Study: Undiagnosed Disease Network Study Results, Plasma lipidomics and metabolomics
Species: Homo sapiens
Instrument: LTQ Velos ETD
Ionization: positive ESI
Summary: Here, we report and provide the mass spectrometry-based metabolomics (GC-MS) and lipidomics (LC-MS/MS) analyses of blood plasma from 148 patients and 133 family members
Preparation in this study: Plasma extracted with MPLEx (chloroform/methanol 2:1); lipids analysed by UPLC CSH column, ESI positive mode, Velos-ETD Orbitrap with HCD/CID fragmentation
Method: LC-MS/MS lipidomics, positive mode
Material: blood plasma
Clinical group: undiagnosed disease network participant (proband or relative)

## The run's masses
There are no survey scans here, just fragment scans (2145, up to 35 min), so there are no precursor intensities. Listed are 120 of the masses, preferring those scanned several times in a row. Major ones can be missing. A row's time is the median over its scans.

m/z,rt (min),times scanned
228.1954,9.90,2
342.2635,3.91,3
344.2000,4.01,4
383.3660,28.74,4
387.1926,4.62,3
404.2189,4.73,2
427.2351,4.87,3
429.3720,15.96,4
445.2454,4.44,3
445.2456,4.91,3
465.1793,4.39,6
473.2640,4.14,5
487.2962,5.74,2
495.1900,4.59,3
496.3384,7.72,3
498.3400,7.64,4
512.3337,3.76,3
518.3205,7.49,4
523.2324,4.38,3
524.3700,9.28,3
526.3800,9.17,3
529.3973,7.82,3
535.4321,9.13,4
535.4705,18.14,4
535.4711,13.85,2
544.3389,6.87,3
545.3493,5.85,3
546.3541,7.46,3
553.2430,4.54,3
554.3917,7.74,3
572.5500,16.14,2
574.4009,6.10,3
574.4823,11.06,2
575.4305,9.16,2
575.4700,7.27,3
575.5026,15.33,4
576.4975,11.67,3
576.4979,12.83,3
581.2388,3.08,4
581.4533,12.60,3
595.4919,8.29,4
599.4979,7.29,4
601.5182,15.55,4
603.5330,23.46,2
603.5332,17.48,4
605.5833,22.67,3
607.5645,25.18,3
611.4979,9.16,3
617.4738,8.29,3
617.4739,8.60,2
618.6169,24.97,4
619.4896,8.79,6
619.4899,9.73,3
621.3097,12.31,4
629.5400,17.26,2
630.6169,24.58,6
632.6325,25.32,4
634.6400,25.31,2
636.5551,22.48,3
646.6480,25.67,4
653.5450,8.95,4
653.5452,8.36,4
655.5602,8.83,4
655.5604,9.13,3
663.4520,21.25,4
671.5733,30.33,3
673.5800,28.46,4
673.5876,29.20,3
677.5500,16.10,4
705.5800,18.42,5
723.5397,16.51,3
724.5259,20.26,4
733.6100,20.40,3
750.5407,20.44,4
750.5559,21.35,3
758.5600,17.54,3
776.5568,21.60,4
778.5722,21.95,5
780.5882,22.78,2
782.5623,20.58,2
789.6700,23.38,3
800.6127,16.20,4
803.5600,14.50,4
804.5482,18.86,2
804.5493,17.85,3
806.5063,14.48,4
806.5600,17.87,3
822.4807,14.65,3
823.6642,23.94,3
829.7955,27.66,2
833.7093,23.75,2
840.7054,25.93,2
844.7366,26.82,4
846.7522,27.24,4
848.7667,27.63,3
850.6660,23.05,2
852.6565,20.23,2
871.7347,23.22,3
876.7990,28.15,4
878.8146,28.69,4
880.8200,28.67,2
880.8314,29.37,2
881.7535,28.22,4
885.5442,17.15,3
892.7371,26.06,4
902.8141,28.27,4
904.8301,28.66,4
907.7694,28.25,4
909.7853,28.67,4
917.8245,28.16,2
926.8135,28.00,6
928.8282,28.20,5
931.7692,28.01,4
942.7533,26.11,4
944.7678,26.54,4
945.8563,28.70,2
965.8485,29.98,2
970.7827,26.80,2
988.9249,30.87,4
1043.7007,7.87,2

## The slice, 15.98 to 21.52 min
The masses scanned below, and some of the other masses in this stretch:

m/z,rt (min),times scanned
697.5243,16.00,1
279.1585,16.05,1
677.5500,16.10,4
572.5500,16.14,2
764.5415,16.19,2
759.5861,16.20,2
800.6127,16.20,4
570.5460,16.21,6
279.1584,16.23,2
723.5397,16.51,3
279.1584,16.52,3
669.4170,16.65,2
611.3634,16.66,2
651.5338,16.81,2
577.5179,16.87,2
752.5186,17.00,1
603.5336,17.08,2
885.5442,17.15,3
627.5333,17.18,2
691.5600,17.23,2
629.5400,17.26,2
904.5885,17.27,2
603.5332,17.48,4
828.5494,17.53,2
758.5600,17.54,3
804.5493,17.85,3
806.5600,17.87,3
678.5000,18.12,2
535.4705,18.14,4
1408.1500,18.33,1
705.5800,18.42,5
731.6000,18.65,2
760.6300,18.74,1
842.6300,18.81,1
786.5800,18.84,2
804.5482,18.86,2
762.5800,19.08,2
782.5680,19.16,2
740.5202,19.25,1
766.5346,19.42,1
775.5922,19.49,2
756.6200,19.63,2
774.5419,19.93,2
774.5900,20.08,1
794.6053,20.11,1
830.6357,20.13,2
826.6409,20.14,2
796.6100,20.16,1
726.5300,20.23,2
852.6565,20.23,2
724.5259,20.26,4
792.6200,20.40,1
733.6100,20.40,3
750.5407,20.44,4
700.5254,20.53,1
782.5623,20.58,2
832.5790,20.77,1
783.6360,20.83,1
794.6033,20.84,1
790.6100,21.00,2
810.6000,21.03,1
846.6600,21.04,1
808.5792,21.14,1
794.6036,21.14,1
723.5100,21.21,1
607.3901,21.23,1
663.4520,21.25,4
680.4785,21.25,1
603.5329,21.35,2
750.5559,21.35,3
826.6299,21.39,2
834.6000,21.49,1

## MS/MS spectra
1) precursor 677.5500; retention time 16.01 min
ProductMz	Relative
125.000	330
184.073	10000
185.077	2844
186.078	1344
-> Reads as inorganic or metal-containing ion. This scan alone may not settle the call. Confidence 0.77.

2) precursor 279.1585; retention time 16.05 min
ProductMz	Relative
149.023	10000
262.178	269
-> C16H23O4+; most likely C16H22O4 as [M+H]+. No structure assigned. Confidence 0.98. Class: Benzene and substituted derivatives.
Peak assignments:
149.023 = C8H5O3+ (loss of C8H18O)

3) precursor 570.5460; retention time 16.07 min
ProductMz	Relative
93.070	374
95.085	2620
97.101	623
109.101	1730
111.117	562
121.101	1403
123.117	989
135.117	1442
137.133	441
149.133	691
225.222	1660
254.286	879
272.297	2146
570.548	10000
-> Small ions: 149.133 C11H17+, 137.133 C10H17+, 135.117 C10H15+, 123.117 C9H15+, 121.101 C9H13+, 111.117 C8H15+, 109.101 C8H13+, 97.101 C7H13+, 95.085 C7H11+, 93.070 C7H9+.

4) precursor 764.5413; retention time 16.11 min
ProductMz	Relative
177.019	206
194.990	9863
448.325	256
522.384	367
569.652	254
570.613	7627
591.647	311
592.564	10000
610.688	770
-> A weak lead: PS 34:0, C40H78NO10P, [M+H]+. This scan alone may not settle the call. Confidence 0.68.
Peak assignments:
592.564 = C38H74NO3+ (loss of C2H5O7P)

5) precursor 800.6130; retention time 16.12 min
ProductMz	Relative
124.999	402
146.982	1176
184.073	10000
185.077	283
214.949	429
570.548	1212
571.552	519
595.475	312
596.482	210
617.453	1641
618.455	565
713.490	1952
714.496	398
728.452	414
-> C45H87NO8P+; most likely C45H86NO8P as [M+H]+. No structure assigned. Confidence 0.82. Class: Glycerophospholipids. This scan alone may not settle the call.
Peak assignments:
617.453 = C34H66O7P+ (loss of C11H21NO)
184.073 = C5H15NO4P+
124.999 = C2H6O4P+

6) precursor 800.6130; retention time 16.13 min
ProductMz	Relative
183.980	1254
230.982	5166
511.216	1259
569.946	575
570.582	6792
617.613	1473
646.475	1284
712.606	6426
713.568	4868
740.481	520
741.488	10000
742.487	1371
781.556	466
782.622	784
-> Tentative composition C45H87NO8P+. This scan alone may not settle the call.

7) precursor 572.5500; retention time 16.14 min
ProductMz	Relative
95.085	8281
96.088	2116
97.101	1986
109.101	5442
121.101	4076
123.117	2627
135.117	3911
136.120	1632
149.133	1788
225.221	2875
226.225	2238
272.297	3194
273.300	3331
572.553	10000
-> Small ions: 149.133 C11H17+, 135.117 C10H15+, 123.117 C9H15+, 121.101 C9H13+, 109.101 C8H13+, 97.101 C7H13+, 95.085 C7H11+.

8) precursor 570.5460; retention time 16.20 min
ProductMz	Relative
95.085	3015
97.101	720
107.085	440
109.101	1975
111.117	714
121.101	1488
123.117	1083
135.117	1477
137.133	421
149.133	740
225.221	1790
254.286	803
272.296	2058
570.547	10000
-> Small ions: 149.133 C11H17+, 137.133 C10H17+, 135.117 C10H15+, 123.117 C9H15+, 121.101 C9H13+, 111.117 C8H15+, 109.101 C8H13+, 107.085 C8H11+, 97.101 C7H13+, 95.085 C7H11+.

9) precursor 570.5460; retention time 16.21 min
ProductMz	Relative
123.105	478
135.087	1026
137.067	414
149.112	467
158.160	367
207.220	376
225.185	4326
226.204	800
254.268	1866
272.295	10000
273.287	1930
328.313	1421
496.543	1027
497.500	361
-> Formula candidates: C35H72NO4+ 0.30.

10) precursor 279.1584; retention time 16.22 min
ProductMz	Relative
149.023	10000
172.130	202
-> C16H23O4+; most likely C16H22O4 as [M+H]+. No structure assigned. Confidence 0.77. Class: Benzene and substituted derivatives.
Peak assignments:
149.023 = C8H5O3+ (loss of C8H18O)
Possible structures for C16H22O4 [M+H]+ (probability):
Dibutyl phthalate, CCCCOC(=O)c1ccccc1C(=O)OCCCC, p=27%
Diisobutyl phthalate, CC(C)COC(=O)c1ccccc1C(=O)OCC(C)C, p=8%
Octyl hydrogen phthalate, CCCCCCCCOC(=O)c1ccccc1C(=O)O, p=7%
something else, p=58%

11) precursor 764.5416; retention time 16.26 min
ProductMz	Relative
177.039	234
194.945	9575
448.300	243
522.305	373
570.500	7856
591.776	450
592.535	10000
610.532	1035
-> Tentative composition C40H79NO10P+. This scan alone may not settle the call. Confidence 0.78.
Peak assignments:
610.532 = C37H73NO3P+ (loss of C3H6O7)
570.500 = C34H69NO3P+ (loss of C6H10O7)

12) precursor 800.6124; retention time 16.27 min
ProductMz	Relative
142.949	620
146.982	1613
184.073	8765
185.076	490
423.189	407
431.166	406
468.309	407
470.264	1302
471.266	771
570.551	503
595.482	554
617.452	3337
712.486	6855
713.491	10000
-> Tentative composition C45H87NO8P+. This scan alone may not settle the call. Much of the strong signal is not assigned to this ion.

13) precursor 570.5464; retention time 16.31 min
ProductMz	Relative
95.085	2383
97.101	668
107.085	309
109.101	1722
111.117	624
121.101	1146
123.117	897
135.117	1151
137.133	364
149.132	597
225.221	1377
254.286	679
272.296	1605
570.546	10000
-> Small ions: 149.132 C11H17+, 137.133 C10H17+, 135.117 C10H15+, 123.117 C9H15+, 121.101 C9H13+, 111.117 C8H15+, 109.101 C8H13+, 107.085 C8H11+, 97.101 C7H13+, 95.085 C7H11+.

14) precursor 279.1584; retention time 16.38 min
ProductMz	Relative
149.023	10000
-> C16H23O4+; most likely C16H22O4 as [M+H]+. No structure assigned. Confidence 0.77. Class: Benzene and substituted derivatives.
Peak assignments:
149.023 = C8H5O3+ (loss of C8H18O)
Possible structures for C16H22O4 [M+H]+ (probability):
Dibutyl phthalate, CCCCOC(=O)c1ccccc1C(=O)OCCCC, p=29%
Diisobutyl phthalate, CC(C)COC(=O)c1ccccc1C(=O)OCC(C)C, p=8%
Octyl hydrogen phthalate, CCCCCCCCOC(=O)c1ccccc1C(=O)O, p=6%
something else, p=57%

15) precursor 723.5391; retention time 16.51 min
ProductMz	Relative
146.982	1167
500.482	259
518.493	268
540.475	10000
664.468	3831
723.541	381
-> A weak lead: SM 34:2;O2, C39H77N2O6P, [M+Na]+. Confidence 0.55.
Peak assignments:
723.541 = C39H77N2NaO6P+ precursor
664.468 = C36H68NNaO6P+ (loss of C3H9N)
146.982 = C2H5NaO4P+

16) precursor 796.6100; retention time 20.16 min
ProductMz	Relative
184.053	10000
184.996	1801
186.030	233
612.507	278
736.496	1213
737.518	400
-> Tentative composition C46H85NO7P+. The selected precursor is its M+2 isotope peak.

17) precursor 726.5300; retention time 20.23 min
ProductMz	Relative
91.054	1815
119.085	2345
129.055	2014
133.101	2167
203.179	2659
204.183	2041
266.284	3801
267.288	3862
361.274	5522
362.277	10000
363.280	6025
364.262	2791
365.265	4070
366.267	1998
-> Small ions: 133.101 C10H13+, 129.055 C6H9O3+, 119.085 C9H11+, 91.054 C7H7+. Often a marker: 91.054 (benzyl or tropylium); isomers are possible.

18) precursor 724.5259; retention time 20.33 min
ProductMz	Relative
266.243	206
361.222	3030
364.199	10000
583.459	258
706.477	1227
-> Tentative composition C41H75NO7P+. This scan alone may not settle the call.

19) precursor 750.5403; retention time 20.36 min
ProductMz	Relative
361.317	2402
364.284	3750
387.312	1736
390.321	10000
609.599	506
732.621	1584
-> Tentative composition C43H77NO7P+. This scan alone may not settle the call.

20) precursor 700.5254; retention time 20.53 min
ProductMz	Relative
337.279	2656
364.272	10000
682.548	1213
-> Composition C39H75NO7P+; not identified further. This scan alone may not settle the call.

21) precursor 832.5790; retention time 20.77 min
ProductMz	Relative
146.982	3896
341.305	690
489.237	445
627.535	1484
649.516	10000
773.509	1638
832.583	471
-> A weak lead: PC 38:4, C46H84NO8P, [M+Na]+. Confidence 0.50.
Peak assignments:
832.583 = C46H84NNaO8P+ precursor
773.509 = C43H75NaO8P+ (loss of C3H9N)
627.535 = C41H71O4+
489.237 = C25H39NaO6P+
341.305 = C21H41O3+
146.982 = C2H5NaO4P+

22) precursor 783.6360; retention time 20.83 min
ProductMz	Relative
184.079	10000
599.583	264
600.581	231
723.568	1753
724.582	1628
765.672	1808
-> Tentative composition C45H88N2O6P+. This scan alone may not settle the call. Much of the strong signal is not assigned to this ion.

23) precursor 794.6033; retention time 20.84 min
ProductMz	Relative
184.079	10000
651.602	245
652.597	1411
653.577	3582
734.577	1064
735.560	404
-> Tentative composition C46H85NO7P+. Much of the strong signal is not assigned to this ion.

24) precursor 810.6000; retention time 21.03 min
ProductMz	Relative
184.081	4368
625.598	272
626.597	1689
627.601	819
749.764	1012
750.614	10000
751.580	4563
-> C46H85NO8P+; most likely C46H84NO8P as [M+H]+. No structure assigned. Confidence 0.83. Class: Glycerophospholipids. This scan alone may not settle the call.
Peak assignments:
626.597 = C43H78O2+•

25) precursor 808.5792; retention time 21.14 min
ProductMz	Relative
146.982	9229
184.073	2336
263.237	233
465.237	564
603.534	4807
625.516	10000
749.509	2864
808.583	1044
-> C44H84NNaO8P+; most likely C44H84NO8P as [M+Na]+. No structure assigned. Confidence 0.70. Class: Glycerophospholipids.
Peak assignments:
808.583 = C44H84NNaO8P+ precursor
749.509 = C41H75NaO8P+ (loss of C3H9N)
603.534 = C39H71O4+
465.237 = C23H39NaO6P+
146.982 = C2H5NaO4P+

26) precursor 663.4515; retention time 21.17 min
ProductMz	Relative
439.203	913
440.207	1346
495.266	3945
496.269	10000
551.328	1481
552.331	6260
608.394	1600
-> [M+H]+ of C42H63O4P, probably Tris(2,4-di-tert-butylphenyl)phosphate, CC(C)(C)c1ccc(OP(=O)(Oc2ccc(C(C)(C)C)cc2C(C)(C)C)Oc2ccc(C(C)(C)C)cc2C(C)(C)C)c(C(C)(C)C)c1.

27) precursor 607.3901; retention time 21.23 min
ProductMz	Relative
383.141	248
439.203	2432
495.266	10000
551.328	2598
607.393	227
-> C38H56O4P+; most likely C38H55O4P as [M+H]+. No structure assigned. Confidence 0.88. Class: Organic phosphoric acids and derivatives.
Peak assignments:
607.393 = C38H56O4P+ precursor
551.328 = C34H48O4P+ (loss of C4H8)
495.266 = C30H40O4P+ (loss of C8H16)
439.203 = C26H32O4P+ (loss of C12H24)
Possible structures for C38H55O4P [M+H]+ (probability):
CC(C)(C)c1ccc(OP(=O)(Oc2ccc(C(C)(C)C)cc2C(C)(C)C)Oc2ccc(C(C)(C)C)cc2C(C)(C)C)cc1 (in silico), p=16%
(2-tert-butylphenyl) bis(2,4-ditert-butylphenyl) phosphate, CC(C)(C)c1ccc(OP(=O)(Oc2ccccc2C(C)(C)C)Oc2ccc(C(C)(C)C)cc2C(C)(C)C)c(C(C)(C)C)c1, p=4%
something else, p=80%

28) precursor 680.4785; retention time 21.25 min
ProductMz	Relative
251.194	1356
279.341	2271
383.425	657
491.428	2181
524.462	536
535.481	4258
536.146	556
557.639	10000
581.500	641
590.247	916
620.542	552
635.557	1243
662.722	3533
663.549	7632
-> Tentative composition C42H67NO4P+. This ion alone may not settle the call. Much of the strong signal is not assigned to this ion.

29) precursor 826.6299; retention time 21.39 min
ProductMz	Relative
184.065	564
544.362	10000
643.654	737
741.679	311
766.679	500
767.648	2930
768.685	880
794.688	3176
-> Tentative composition C47H89NO8P+. Much of the strong signal is not assigned to this ion.

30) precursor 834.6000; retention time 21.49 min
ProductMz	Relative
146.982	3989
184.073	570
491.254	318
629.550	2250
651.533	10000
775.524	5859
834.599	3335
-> Tentative composition C46H86NNaO8P+. Confidence 0.59. Class: Glycerophospholipids.
Peak assignments:
834.599 = C46H86NNaO8P+ precursor
775.524 = C43H77NaO8P+ (loss of C3H9N)
629.550 = C41H73O4+
146.982 = C2H5NaO4P+

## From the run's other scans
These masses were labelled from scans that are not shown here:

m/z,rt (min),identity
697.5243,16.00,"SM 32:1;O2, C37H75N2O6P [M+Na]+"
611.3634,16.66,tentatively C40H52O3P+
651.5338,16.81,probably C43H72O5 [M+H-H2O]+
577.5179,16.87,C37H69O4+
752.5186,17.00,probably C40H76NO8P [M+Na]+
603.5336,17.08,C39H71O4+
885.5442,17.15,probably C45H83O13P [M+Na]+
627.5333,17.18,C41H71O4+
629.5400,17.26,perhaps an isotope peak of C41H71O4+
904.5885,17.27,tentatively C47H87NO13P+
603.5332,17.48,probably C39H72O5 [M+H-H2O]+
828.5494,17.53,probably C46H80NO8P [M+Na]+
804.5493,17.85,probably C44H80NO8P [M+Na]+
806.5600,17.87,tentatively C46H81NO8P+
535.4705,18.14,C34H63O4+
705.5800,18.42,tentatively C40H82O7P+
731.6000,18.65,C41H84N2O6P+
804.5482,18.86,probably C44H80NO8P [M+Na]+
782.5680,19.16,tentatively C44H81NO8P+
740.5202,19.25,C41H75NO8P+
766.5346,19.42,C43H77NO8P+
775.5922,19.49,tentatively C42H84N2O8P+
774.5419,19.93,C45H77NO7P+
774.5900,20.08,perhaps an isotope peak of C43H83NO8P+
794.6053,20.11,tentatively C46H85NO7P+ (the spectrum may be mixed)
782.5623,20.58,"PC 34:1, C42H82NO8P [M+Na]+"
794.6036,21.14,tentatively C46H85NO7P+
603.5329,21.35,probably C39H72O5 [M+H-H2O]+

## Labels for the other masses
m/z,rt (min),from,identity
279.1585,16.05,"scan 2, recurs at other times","probably C16H22O4 [M+H]+ (perhaps background, or a peak's tail)"
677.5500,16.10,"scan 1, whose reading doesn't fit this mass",unassigned
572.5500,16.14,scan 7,unassigned
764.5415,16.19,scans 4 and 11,"tentatively PS 34:0, C40H78NO10P [M+H]+"
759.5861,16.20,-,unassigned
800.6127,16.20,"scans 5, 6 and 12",probably C45H86NO8P [M+H]+
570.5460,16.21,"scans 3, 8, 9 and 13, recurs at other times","unassigned (perhaps background, or a peak's tail)"
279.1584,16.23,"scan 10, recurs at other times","probably C16H22O4 [M+H]+ (perhaps background, or a peak's tail)"
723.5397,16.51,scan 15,"tentatively SM 34:2;O2, C39H77N2O6P [M+Na]+"
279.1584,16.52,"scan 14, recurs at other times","probably C16H22O4 [M+H]+ (perhaps background, or a peak's tail)"
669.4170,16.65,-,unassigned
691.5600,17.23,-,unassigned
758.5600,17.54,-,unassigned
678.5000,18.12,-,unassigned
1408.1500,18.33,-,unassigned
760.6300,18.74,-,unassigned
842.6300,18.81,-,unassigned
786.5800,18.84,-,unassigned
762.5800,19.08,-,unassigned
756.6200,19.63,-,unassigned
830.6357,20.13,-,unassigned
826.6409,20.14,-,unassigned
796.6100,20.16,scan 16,perhaps an isotope peak of C46H85NO7P+
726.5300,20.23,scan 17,unassigned
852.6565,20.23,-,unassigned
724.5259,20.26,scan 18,tentatively C41H75NO7P+
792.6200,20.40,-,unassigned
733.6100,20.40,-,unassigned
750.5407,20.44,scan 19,tentatively C43H77NO7P+
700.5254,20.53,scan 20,probably C39H75NO7P+
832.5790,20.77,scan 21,"tentatively PC 38:4, C46H84NO8P [M+Na]+"
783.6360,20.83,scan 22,tentatively C45H88N2O6P+ (the spectrum may be mixed)
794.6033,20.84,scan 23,tentatively C46H85NO7P+ (the spectrum may be mixed)
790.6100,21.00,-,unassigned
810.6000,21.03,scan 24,probably C46H84NO8P [M+H]+
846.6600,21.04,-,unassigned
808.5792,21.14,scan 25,probably C44H84NO8P [M+Na]+
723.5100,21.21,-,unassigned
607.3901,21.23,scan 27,probably C38H55O4P [M+H]+
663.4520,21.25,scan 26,"likely Tris(2,4-di-tert-butylphenyl)phosphate, C42H63O4P [M+H]+, usually a lab contaminant"
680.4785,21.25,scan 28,tentatively C42H67NO4P+ (the spectrum may be mixed)
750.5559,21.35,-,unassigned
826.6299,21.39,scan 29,tentatively C47H89NO8P+ (the spectrum may be mixed)
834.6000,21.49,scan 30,tentatively C46H86NNaO8P+